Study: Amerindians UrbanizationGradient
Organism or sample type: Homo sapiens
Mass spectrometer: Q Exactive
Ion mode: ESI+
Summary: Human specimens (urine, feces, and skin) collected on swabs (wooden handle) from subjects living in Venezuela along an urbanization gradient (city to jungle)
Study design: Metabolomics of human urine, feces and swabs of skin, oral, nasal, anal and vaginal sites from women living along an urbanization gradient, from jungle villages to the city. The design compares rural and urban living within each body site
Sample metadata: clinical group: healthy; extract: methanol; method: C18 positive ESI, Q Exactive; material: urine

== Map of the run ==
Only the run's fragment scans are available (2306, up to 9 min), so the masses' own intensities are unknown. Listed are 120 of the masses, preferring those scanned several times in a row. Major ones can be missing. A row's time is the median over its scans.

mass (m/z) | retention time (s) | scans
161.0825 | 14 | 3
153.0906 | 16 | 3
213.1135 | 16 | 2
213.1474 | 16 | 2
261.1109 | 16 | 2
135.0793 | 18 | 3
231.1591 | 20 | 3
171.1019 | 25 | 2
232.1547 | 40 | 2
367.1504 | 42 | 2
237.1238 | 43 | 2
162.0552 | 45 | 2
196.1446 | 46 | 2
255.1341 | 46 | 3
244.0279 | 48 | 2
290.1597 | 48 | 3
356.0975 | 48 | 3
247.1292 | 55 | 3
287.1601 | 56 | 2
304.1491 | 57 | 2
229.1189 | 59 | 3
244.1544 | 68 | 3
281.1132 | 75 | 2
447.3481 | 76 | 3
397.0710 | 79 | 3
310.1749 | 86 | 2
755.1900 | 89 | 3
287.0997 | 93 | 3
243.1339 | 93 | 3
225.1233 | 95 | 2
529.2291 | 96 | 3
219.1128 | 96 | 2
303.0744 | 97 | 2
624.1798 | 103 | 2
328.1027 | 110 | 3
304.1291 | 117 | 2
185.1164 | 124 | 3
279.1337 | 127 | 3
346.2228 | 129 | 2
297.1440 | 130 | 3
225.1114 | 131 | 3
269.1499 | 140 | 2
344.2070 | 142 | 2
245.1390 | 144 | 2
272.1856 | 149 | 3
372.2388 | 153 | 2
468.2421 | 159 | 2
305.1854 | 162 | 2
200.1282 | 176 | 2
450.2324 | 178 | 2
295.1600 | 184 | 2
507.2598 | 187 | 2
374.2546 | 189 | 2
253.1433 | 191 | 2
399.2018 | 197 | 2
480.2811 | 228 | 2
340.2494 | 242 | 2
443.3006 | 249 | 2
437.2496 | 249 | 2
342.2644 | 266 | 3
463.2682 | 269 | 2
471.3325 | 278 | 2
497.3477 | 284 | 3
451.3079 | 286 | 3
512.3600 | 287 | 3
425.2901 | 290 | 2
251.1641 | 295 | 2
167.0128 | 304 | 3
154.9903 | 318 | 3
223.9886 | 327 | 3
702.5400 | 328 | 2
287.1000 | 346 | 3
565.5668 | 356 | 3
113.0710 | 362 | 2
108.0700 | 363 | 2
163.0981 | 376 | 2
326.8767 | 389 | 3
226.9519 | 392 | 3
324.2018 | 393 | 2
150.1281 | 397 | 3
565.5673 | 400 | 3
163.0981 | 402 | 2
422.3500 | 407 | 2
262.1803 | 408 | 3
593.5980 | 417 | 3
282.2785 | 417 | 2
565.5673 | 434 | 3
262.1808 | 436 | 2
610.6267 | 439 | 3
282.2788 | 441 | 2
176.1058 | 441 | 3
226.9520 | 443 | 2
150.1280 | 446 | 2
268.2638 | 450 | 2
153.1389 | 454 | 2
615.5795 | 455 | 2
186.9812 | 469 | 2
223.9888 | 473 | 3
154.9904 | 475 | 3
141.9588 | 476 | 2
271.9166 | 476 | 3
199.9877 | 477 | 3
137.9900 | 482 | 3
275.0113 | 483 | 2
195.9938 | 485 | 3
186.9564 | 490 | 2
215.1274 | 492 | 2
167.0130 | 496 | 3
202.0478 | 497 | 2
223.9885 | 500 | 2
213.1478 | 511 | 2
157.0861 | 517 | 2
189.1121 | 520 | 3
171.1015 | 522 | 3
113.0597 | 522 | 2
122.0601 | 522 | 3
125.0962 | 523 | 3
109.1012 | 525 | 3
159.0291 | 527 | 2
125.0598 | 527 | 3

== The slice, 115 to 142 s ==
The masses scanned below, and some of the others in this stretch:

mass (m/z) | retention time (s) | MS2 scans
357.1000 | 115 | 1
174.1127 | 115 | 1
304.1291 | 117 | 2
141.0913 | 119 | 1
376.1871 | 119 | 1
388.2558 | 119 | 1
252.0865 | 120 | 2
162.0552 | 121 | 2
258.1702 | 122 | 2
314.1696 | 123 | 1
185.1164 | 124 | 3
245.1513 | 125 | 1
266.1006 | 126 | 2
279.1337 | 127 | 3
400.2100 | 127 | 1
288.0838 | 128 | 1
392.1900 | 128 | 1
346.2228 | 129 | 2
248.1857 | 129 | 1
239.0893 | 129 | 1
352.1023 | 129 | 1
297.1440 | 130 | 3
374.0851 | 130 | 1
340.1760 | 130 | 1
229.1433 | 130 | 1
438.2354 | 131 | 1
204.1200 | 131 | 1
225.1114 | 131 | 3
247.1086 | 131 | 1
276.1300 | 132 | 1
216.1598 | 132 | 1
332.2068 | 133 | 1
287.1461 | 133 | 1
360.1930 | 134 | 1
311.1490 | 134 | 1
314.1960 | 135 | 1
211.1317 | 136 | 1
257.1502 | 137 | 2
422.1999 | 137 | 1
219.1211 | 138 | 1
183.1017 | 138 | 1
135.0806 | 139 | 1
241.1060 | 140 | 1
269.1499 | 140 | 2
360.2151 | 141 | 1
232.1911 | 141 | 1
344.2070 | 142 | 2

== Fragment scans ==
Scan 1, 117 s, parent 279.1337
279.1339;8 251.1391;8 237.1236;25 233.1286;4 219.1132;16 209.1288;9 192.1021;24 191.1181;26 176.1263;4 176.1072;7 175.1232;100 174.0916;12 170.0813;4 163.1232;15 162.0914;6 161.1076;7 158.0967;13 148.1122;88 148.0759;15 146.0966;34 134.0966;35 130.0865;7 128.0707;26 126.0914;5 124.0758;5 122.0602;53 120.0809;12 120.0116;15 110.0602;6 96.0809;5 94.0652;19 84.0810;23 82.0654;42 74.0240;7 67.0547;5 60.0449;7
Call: Ion formula probably C14H19N2O4+.
Peak formulas, by exact mass:
  279.1339 C14H19N2O4+ (precursor)
  251.1391 C13H19N2O3+ loss of CO
  237.1236 C12H17N2O3+ loss of C2H2O
  219.1132 C12H15N2O2+ loss of C2H4O2
  209.1288 C11H17N2O2+ loss of C3H2O2
  192.1021 C11H14NO2+ loss of C3H5NO2
  191.1181 C11H15N2O+ loss of C3H4O3
  176.1072 C11H14NO+
  175.1232 C11H15N2+
  174.0916 C11H12NO+
  170.0813 C8H12NO3+
  163.1232 C10H15N2+
  162.0914 C10H12NO+
  161.1076 C10H13N2+
  158.0967 C11H12N+
  148.1122 C10H14N+
  148.0759 C9H10NO+
  146.0966 C10H12N+
  134.0966 C9H12N+
  130.0865 C6H12NO2+
  128.0707 C6H10NO2+
  126.0914 C7H12NO+
  124.0758 C7H10NO+
  122.0602 C7H8NO+
  120.0809 C8H10N+
  110.0602 C6H8NO+
  96.0809 C6H10N+
  94.0652 C6H8N+
  84.0810 C5H10N+
  82.0654 C5H8N+
  74.0240 C2H4NO2+
  67.0547 C5H7+
  60.0449 C2H6NO+

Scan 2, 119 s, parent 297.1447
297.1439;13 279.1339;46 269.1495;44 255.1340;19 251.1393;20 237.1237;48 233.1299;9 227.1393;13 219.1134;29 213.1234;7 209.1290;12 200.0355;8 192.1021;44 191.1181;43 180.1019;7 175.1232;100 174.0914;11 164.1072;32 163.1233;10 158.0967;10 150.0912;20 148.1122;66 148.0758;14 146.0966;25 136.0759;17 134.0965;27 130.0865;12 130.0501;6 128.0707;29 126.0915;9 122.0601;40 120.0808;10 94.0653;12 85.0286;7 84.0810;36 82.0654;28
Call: C14H21N2O5+; most likely C14H20N2O5 as [M+H]+. No structure assigned.
Possible structures for C14H20N2O5 [M+H]+ (probability):
  CC(=O)NC(CCCCn1c(C=O)ccc1CO)C(=O)O (in silico): 0.07
  CC(=O)OCc1ccc(C=O)n1CCCCC(N)C(=O)O (in silico): 0.03
  something else: 0.90
Peak formulas, by exact mass:
  297.1439 C14H21N2O5+ (precursor)
  279.1339 C14H19N2O4+ loss of H2O
  269.1495 C13H21N2O4+ loss of CO
  255.1340 C12H19N2O4+ loss of C2H2O
  251.1393 C13H19N2O3+ loss of CH2O2
  237.1237 C12H17N2O3+ loss of C2H4O2
  233.1299 C13H17N2O2+ loss of CH2O2 + H2O
  227.1393 C11H19N2O3+ loss of C3H2O2
  219.1134 C12H15N2O2+ loss of C2H6O3
  213.1234 C10H17N2O3+ loss of C4H4O2
  209.1290 C11H17N2O2+ loss of C3H4O3
  192.1021 C11H14NO2+
  191.1181 C11H15N2O+
  180.1019 C10H14NO2+
  175.1232 C11H15N2+
  174.0914 C11H12NO+
  164.1072 C10H14NO+
  163.1233 C10H15N2+
  158.0967 C11H12N+
  150.0912 C9H12NO+
  148.1122 C10H14N+
  148.0758 C9H10NO+
  146.0966 C10H12N+
  136.0759 C8H10NO+
  134.0965 C9H12N+
  130.0865 C6H12NO2+
  130.0501 C5H8NO3+
  128.0707 C6H10NO2+
  126.0915 C7H12NO+
  122.0601 C7H8NO+
  120.0808 C8H10N+
  94.0653 C6H8N+
  85.0286 C4H5O2+
  84.0810 C5H10N+
  82.0654 C5H8N+

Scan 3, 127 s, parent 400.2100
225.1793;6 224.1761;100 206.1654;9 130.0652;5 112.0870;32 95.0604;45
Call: Ion formula probably C16H35NO8P+. This scan alone may not settle the call.
Peak formulas, by exact mass:
  130.0652 C9H8N+

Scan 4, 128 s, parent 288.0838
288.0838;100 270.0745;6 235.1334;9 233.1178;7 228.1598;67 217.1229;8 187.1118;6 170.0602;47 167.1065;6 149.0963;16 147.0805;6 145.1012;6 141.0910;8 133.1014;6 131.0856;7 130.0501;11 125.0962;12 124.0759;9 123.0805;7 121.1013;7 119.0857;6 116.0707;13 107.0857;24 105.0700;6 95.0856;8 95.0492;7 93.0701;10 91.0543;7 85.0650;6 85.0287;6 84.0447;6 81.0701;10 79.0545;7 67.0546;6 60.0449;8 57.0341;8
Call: By mass alone: 133.1014 C10H13+, 131.0856 C10H11+, 130.0501 C5H8NO3+, 124.0759 C7H10NO+, 121.1013 C9H13+, 119.0857 C9H11+, 116.0707 C5H10NO2+, 107.0857 C8H11+, 105.0700 C8H9+, 95.0856 C7H11+, 93.0701 C7H9+, 91.0543 C7H7+, 85.0650 C5H9O+, 85.0287 C4H5O2+, 84.0447 C4H6NO+, 81.0701 C6H9+, 79.0545 C6H7+, 67.0546 C5H7+, 60.0449 C2H6NO+, 57.0341 C3H5O+. No confident formula. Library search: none.

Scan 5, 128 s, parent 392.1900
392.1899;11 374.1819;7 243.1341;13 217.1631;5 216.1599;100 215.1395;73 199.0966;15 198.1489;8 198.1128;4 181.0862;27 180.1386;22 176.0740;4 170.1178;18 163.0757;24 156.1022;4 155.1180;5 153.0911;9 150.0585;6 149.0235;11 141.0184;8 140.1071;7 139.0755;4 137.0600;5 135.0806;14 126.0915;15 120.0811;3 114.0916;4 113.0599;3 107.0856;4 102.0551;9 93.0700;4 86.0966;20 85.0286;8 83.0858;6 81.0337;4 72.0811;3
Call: Ion formula probably C17H30NO9+. This scan alone may not settle the call.
Peak formulas, by exact mass:
  392.1899 C17H30NO9+ (precursor)
  374.1819 C17H28NO8+ loss of H2O
  216.1599 C11H22NO3+
  199.0966 C10H15O4+
  198.1489 C11H20NO2+
  181.0862 C10H13O3+
  180.1386 C11H18NO+
  170.1178 C9H16NO2+
  163.0757 C10H11O2+
  153.0911 C9H13O2+
  149.0235 C8H5O3+
  141.0184 C6H5O4+
  140.1071 C8H14NO+
  137.0600 C8H9O2+
  135.0806 C9H11O+
  126.0915 C7H12NO+
  114.0916 C6H12NO+
  107.0856 C8H11+
  102.0551 C4H8NO2+
  93.0700 C7H9+
  86.0966 C5H12N+
  85.0286 C4H5O2+
  83.0858 C6H11+

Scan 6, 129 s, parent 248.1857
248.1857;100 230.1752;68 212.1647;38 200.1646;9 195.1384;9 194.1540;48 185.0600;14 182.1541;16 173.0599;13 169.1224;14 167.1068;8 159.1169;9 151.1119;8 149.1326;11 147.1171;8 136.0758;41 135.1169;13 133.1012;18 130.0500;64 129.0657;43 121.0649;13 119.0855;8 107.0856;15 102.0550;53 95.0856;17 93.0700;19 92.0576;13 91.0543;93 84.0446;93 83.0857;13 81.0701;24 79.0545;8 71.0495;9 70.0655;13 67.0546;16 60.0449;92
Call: Tentatively the lipid SPB 12:1;O4 (C12H25NO4, [M+H]+).
Peak formulas, by exact mass:
  248.1857 C12H26NO4+ (precursor)
  230.1752 C12H24NO3+ loss of H2O
  212.1647 C12H22NO2+ loss of 2 H2O
  200.1646 C11H22NO2+ loss of CH4O2
  195.1384 C12H19O2+ loss of 2 H2O + NH3
  194.1540 C12H20NO+ loss of 3 H2O
  182.1541 C11H20NO+
  169.1224 C10H17O2+
  167.1068 C10H15O2+
  159.1169 C12H15+
  151.1119 C10H15O+
  149.1326 C11H17+
  147.1171 C11H15+
  136.0758 C8H10NO+
  135.1169 C10H15+
  133.1012 C10H13+
  130.0500 C5H8NO3+
  121.0649 C8H9O+
  119.0855 C9H11+
  107.0856 C8H11+
  102.0550 C4H8NO2+
  95.0856 C7H11+
  93.0700 C7H9+
  91.0543 C7H7+
  84.0446 C4H6NO+
  83.0857 C6H11+
  81.0701 C6H9+
  79.0545 C6H7+
  71.0495 C4H7O+
  70.0655 C4H8N+
  67.0546 C5H7+
  60.0449 C2H6NO+

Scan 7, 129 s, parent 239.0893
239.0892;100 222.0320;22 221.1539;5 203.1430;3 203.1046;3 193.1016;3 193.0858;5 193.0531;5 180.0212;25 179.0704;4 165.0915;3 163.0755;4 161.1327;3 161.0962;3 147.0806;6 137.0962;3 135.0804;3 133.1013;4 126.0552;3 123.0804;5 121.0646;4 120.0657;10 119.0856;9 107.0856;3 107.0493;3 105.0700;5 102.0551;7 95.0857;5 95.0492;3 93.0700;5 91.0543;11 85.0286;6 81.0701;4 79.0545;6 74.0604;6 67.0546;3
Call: Ion formula C10H16NaO5+; adduct and structure open. This ion alone may not settle the call.

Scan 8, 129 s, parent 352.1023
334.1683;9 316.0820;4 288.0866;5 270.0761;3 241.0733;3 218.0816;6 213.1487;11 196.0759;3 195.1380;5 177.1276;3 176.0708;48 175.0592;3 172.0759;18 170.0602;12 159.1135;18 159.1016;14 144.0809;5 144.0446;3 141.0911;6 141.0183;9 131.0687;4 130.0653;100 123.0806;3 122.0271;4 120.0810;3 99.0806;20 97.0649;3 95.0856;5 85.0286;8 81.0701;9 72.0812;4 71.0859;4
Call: C16H18NO8+; most likely C16H17NO8 as [M+H]+. No structure assigned.
Possible structures for C16H17NO8 [M+H]+ (probability):
  O=C(O)Cc1cn(C2OC(C(=O)O)C(O)C(O)C2O)c2ccccc12 (in silico): 0.19
  Indolylacetylglucuronide, O=C(Cc1c[nH]c2ccccc12)OC1OC(C(=O)O)C(O)C(O)C1O: 0.04
  something else: 0.77
Peak formulas, by exact mass:
  288.0866 C15H14NO5+ loss of CH2O2 + H2O
  218.0816 C12H12NO3+
  176.0708 C10H10NO2+
  172.0759 C11H10NO+
  170.0602 C11H8NO+
  144.0809 C10H10N+
  141.0911 C8H13O2+
  141.0183 C6H5O4+
  130.0653 C9H8N+
  99.0806 C6H11O+
  95.0856 C7H11+
  85.0286 C4H5O2+
  81.0701 C6H9+

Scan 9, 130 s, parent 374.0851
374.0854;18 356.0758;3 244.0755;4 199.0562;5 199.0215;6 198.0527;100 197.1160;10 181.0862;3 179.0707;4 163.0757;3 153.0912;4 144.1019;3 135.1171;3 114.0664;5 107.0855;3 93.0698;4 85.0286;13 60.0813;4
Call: Appears at about the same time as scan 8, and together they fit one molecule, C16H17NO8, as [M+H]+ there and [M+Na]+ here. The ion is then C16H17NNaO8+.
Peak formulas, by exact mass:
  374.0854 C16H17NNaO8+ (precursor)
  199.0215 C6H8NaO6+
  198.0527 C10H9NNaO2+
  179.0707 C10H11O3+
  85.0286 C4H5O2+

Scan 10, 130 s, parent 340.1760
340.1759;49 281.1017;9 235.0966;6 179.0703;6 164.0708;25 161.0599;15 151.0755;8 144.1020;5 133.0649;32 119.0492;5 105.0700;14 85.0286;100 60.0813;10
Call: Tentatively the lipid CAR 10:4;O2 (C17H25NO6, [M+H]+).
Peak formulas, by exact mass:
  340.1759 C17H26NO6+ (precursor)
  281.1017 C14H17O6+ loss of C3H9N
  235.0966 C13H15O4+
  179.0703 C10H11O3+
  164.0708 C9H10NO2+
  161.0599 C10H9O2+
  151.0755 C9H11O2+
  144.1020 C7H14NO2+
  133.0649 C9H9O+
  119.0492 C8H7O+
  105.0700 C8H9+
  85.0286 C4H5O2+
  60.0813 C3H10N+

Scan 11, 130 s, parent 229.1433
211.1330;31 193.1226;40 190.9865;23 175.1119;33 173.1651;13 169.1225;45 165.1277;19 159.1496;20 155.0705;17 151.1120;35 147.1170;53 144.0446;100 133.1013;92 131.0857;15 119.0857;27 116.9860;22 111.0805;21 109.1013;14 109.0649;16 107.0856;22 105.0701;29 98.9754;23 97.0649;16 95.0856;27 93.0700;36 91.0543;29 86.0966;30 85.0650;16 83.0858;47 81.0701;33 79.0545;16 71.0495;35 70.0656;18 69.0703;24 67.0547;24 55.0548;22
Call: Losses from the precursor: 2 H2O to 193.1226, 3 H2O to 175.1119, C2H4O2 to 169.1225, C6H10O4 to 83.0858. By mass alone: 165.1277 C11H17O+, 159.1496 C8H19N2O+, 155.0705 C8H11O3+, 151.1120 C10H15O+, 109.1013 C8H13+, 107.0856 C8H11+, 95.0856 C7H11+, 93.0700 C7H9+, 86.0966 C5H12N+, 85.0650 C5H9O+, 83.0858 C6H11+, 81.0701 C6H9+, 79.0545 C6H7+, 71.0495 C4H7O+, 70.0656 C4H8N+, 69.0703 C5H9+, 67.0547 C5H7+, 55.0548 C4H7+. No confident formula. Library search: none.

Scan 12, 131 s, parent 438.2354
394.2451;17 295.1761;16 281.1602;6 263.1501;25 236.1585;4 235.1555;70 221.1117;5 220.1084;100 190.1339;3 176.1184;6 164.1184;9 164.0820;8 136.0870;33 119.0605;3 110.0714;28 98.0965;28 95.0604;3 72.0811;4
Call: Losses from the precursor: CO2 to 394.2451, C8H13NO5 to 235.1555. By mass alone: 136.0870 C7H10N3+, 110.0714 C5H8N3+, 98.0965 C6H12N+. Tentative formulas, best first: C20H32N5O6+ 0.14. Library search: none.

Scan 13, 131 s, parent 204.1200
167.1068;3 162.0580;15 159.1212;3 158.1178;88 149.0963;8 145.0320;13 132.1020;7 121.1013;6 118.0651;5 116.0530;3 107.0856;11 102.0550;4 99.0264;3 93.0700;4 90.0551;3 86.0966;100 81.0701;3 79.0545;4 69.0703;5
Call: No confident formula. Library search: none.

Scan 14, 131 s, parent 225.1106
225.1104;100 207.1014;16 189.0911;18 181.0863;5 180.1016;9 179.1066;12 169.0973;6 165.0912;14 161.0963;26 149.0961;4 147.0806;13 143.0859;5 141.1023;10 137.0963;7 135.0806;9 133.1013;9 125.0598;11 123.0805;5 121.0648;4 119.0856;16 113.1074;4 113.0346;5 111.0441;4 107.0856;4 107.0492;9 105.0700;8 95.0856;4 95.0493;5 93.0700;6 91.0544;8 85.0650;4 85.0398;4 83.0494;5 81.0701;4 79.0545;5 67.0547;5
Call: Ion formula probably C10H18NaO4+. This scan alone may not settle the call.
Peak formulas, by exact mass:
  225.1104 C10H18NaO4+ (precursor)
  165.0912 C10H13O2+
  149.0961 C10H13O+
  147.0806 C10H11O+
  137.0963 C9H13O+
  135.0806 C9H11O+
  133.1013 C10H13+
  125.0598 C7H9O2+
  123.0805 C8H11O+
  121.0648 C8H9O+
  119.0856 C9H11+
  111.0441 C6H7O2+
  107.0856 C8H11+
  107.0492 C7H7O+
  105.0700 C8H9+
  95.0856 C7H11+
  95.0493 C6H7O+
  93.0700 C7H9+
  91.0544 C7H7+
  85.0650 C5H9O+
  83.0494 C5H7O+
  81.0701 C6H9+
  79.0545 C6H7+
  67.0547 C5H7+

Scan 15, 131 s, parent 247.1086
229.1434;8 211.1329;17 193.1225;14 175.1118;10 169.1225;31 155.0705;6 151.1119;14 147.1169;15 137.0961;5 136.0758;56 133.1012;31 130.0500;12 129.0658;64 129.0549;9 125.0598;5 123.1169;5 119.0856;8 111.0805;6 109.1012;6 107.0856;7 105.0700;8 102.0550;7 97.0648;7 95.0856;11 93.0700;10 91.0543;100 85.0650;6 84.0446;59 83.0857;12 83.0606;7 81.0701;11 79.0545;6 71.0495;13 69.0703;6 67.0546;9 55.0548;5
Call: C13H15N2O3+; most likely C13H14N2O3 as [M+H]+. No structure assigned.
Peak formulas, by exact mass:
  175.1118 C12H15O+ loss of CN2O2
  155.0705 C8H11O3+ loss of C5H4N2
  151.1119 C10H15O+ loss of C3N2O2
  147.1169 C11H15+ loss of C2N2O3
  137.0961 C9H13O+
  136.0758 C8H10NO+
  133.1012 C10H13+
  130.0500 C5H8NO3+
  129.0658 C5H9N2O2+
  129.0549 C6H9O3+
  125.0598 C7H9O2+
  119.0856 C9H11+
  111.0805 C7H11O+
  107.0856 C8H11+
  105.0700 C8H9+
  102.0550 C4H8NO2+
  97.0648 C6H9O+
  95.0856 C7H11+
  93.0700 C7H9+
  91.0543 C7H7+
  85.0650 C5H9O+
  84.0446 C4H6NO+
  83.0857 C6H11+
  83.0606 C4H7N2+
  81.0701 C6H9+
  79.0545 C6H7+
  71.0495 C4H7O+
  69.0703 C5H9+
  67.0546 C5H7+
  55.0548 C4H7+

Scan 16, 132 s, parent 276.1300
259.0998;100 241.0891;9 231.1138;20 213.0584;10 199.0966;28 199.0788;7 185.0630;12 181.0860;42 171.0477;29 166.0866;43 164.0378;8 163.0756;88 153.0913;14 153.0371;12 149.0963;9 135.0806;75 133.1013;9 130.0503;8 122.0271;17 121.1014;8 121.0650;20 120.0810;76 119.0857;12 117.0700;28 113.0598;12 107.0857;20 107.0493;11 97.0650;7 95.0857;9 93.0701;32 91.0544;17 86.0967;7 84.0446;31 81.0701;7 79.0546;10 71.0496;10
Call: By mass alone: 117.0700 C9H9+, 107.0857 C8H11+, 91.0544 C7H7+, 71.0496 C4H7O+. No confident formula. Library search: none.

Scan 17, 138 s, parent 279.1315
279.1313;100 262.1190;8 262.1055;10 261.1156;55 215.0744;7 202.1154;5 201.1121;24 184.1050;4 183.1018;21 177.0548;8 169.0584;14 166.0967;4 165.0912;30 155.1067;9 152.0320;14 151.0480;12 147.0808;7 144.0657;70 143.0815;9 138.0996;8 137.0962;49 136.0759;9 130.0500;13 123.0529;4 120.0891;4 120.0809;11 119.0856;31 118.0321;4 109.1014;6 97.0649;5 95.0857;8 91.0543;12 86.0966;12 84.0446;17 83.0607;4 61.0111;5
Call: C12H20N2NaO4+; most likely C12H20N2O4 as [M+Na]+. No structure assigned. Likely class: Carboxylic acids and derivatives.
Peak formulas, by exact mass:
  279.1313 C12H20N2NaO4+ (precursor)
  262.1055 C12H17NNaO4+ loss of NH3
  201.1121 C10H17O4+ loss of C2H3N2Na
  183.1018 C10H15O3+ loss of C2H5N2NaO
  177.0548 C10H9O3+
  169.0584 C5H10N2NaO3+
  165.0912 C10H13O2+
  155.1067 C9H15O2+
  152.0320 C5H7NNaO3+
  151.0480 C5H8N2NaO2+
  147.0808 C10H11O+
  144.0657 C6H10NO3+
  143.0815 C6H11N2O2+
  137.0962 C9H13O+
  136.0759 C8H10NO+
  130.0500 C5H8NO3+
  123.0529 C4H8N2NaO+
  120.0809 C8H10N+
  119.0856 C9H11+
  109.1014 C8H13+
  97.0649 C6H9O+
  95.0857 C7H11+
  91.0543 C7H7+
  86.0966 C5H12N+
  84.0446 C4H6NO+
  83.0607 C4H7N2+

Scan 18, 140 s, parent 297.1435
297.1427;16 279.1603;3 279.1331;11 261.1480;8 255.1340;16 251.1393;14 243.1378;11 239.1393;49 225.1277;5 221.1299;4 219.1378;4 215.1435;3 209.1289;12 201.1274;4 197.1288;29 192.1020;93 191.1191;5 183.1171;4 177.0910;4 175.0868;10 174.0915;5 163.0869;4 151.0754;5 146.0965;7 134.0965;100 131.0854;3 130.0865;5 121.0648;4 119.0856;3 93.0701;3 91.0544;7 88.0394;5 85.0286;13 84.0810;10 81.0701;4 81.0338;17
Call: C14H21N2O5+; most likely C14H20N2O5 as [M+H]+. No structure assigned. Likely class: Carboxylic acids and derivatives.
Possible structures for C14H20N2O5 [M+H]+ (probability):
  CC(=O)NC(CCCCn1cccc1C(=O)CO)C(=O)O (in silico): 0.11
  CC(=O)NC(CCCCn1c(C=O)ccc1CO)C(=O)O (in silico): 0.03
  something else: 0.86
Peak formulas, by exact mass:
  297.1427 C14H21N2O5+ (precursor)
  279.1331 C14H19N2O4+ loss of H2O
  255.1340 C12H19N2O4+ loss of C2H2O
  251.1393 C13H19N2O3+ loss of CH2O2
  239.1393 C12H19N2O3+ loss of C2H2O2
  209.1289 C11H17N2O2+ loss of C3H4O3
  197.1288 C10H17N2O2+
  192.1020 C11H14NO2+
  191.1191 C11H15N2O+
  175.0868 C10H11N2O+
  174.0915 C11H12NO+
  151.0754 C9H11O2+
  146.0965 C10H12N+
  134.0965 C9H12N+
  130.0865 C6H12NO2+
  121.0648 C8H9O+
  91.0544 C7H7+
  88.0394 C3H6NO2+
  85.0286 C4H5O2+
  84.0810 C5H10N+
  81.0338 C5H5O+

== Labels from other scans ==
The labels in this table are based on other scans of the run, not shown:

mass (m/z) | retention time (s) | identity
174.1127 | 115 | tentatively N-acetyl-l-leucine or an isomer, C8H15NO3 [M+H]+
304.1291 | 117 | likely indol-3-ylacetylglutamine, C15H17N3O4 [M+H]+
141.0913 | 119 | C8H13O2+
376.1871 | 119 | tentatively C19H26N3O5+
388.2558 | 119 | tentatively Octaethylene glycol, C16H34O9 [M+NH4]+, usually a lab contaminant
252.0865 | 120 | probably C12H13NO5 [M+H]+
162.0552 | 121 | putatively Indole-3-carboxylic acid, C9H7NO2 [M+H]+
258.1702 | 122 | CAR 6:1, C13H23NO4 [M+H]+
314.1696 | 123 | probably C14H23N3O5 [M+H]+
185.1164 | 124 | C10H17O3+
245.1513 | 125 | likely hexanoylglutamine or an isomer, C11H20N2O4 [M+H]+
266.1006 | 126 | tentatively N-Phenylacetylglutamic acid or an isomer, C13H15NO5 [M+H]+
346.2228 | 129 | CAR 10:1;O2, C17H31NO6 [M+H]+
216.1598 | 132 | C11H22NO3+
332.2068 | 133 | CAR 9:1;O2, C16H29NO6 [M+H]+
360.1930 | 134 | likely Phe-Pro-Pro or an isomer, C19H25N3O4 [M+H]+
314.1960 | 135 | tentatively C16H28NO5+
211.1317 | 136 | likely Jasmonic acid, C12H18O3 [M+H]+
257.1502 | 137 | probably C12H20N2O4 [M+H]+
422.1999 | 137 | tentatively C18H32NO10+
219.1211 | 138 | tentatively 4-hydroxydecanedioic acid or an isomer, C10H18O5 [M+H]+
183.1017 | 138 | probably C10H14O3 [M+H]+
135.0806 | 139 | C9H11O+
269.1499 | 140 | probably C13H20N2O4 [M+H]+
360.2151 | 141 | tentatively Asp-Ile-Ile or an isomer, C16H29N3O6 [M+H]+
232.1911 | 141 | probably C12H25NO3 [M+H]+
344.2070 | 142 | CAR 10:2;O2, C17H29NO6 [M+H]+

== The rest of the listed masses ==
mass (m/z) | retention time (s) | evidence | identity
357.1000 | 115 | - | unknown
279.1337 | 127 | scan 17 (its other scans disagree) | probably C12H20N2O4 [M+Na]+
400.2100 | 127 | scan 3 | tentatively C16H35NO8P+
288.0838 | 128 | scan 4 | unknown
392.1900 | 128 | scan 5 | tentatively C17H30NO9+
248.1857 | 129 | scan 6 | tentatively SPB 12:1;O4, C12H25NO4 [M+H]+
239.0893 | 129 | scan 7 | probably C10H16NaO5+
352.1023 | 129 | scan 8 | probably C16H17NO8 [M+H]+
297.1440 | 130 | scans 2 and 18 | probably C14H20N2O5 [M+H]+
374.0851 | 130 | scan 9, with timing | probably [M+Na]+ of the molecule that gives 352.1023 (C16H17NO8)
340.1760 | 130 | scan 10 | tentatively CAR 10:4;O2, C17H25NO6 [M+H]+
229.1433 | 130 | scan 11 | unknown
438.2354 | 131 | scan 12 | unknown
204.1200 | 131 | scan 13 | unknown
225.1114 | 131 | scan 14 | tentatively C10H18NaO4+
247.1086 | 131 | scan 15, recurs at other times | probably C13H14N2O3 [M+H]+ (perhaps background, or a peak's tail)
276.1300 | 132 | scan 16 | unknown
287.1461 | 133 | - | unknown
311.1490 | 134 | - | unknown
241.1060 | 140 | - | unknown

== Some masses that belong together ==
- At 129 s, 2 masses probably come from one molecule, C16H17NO8: 352.1023 [M+H]+ and 374.0851 [M+Na]+.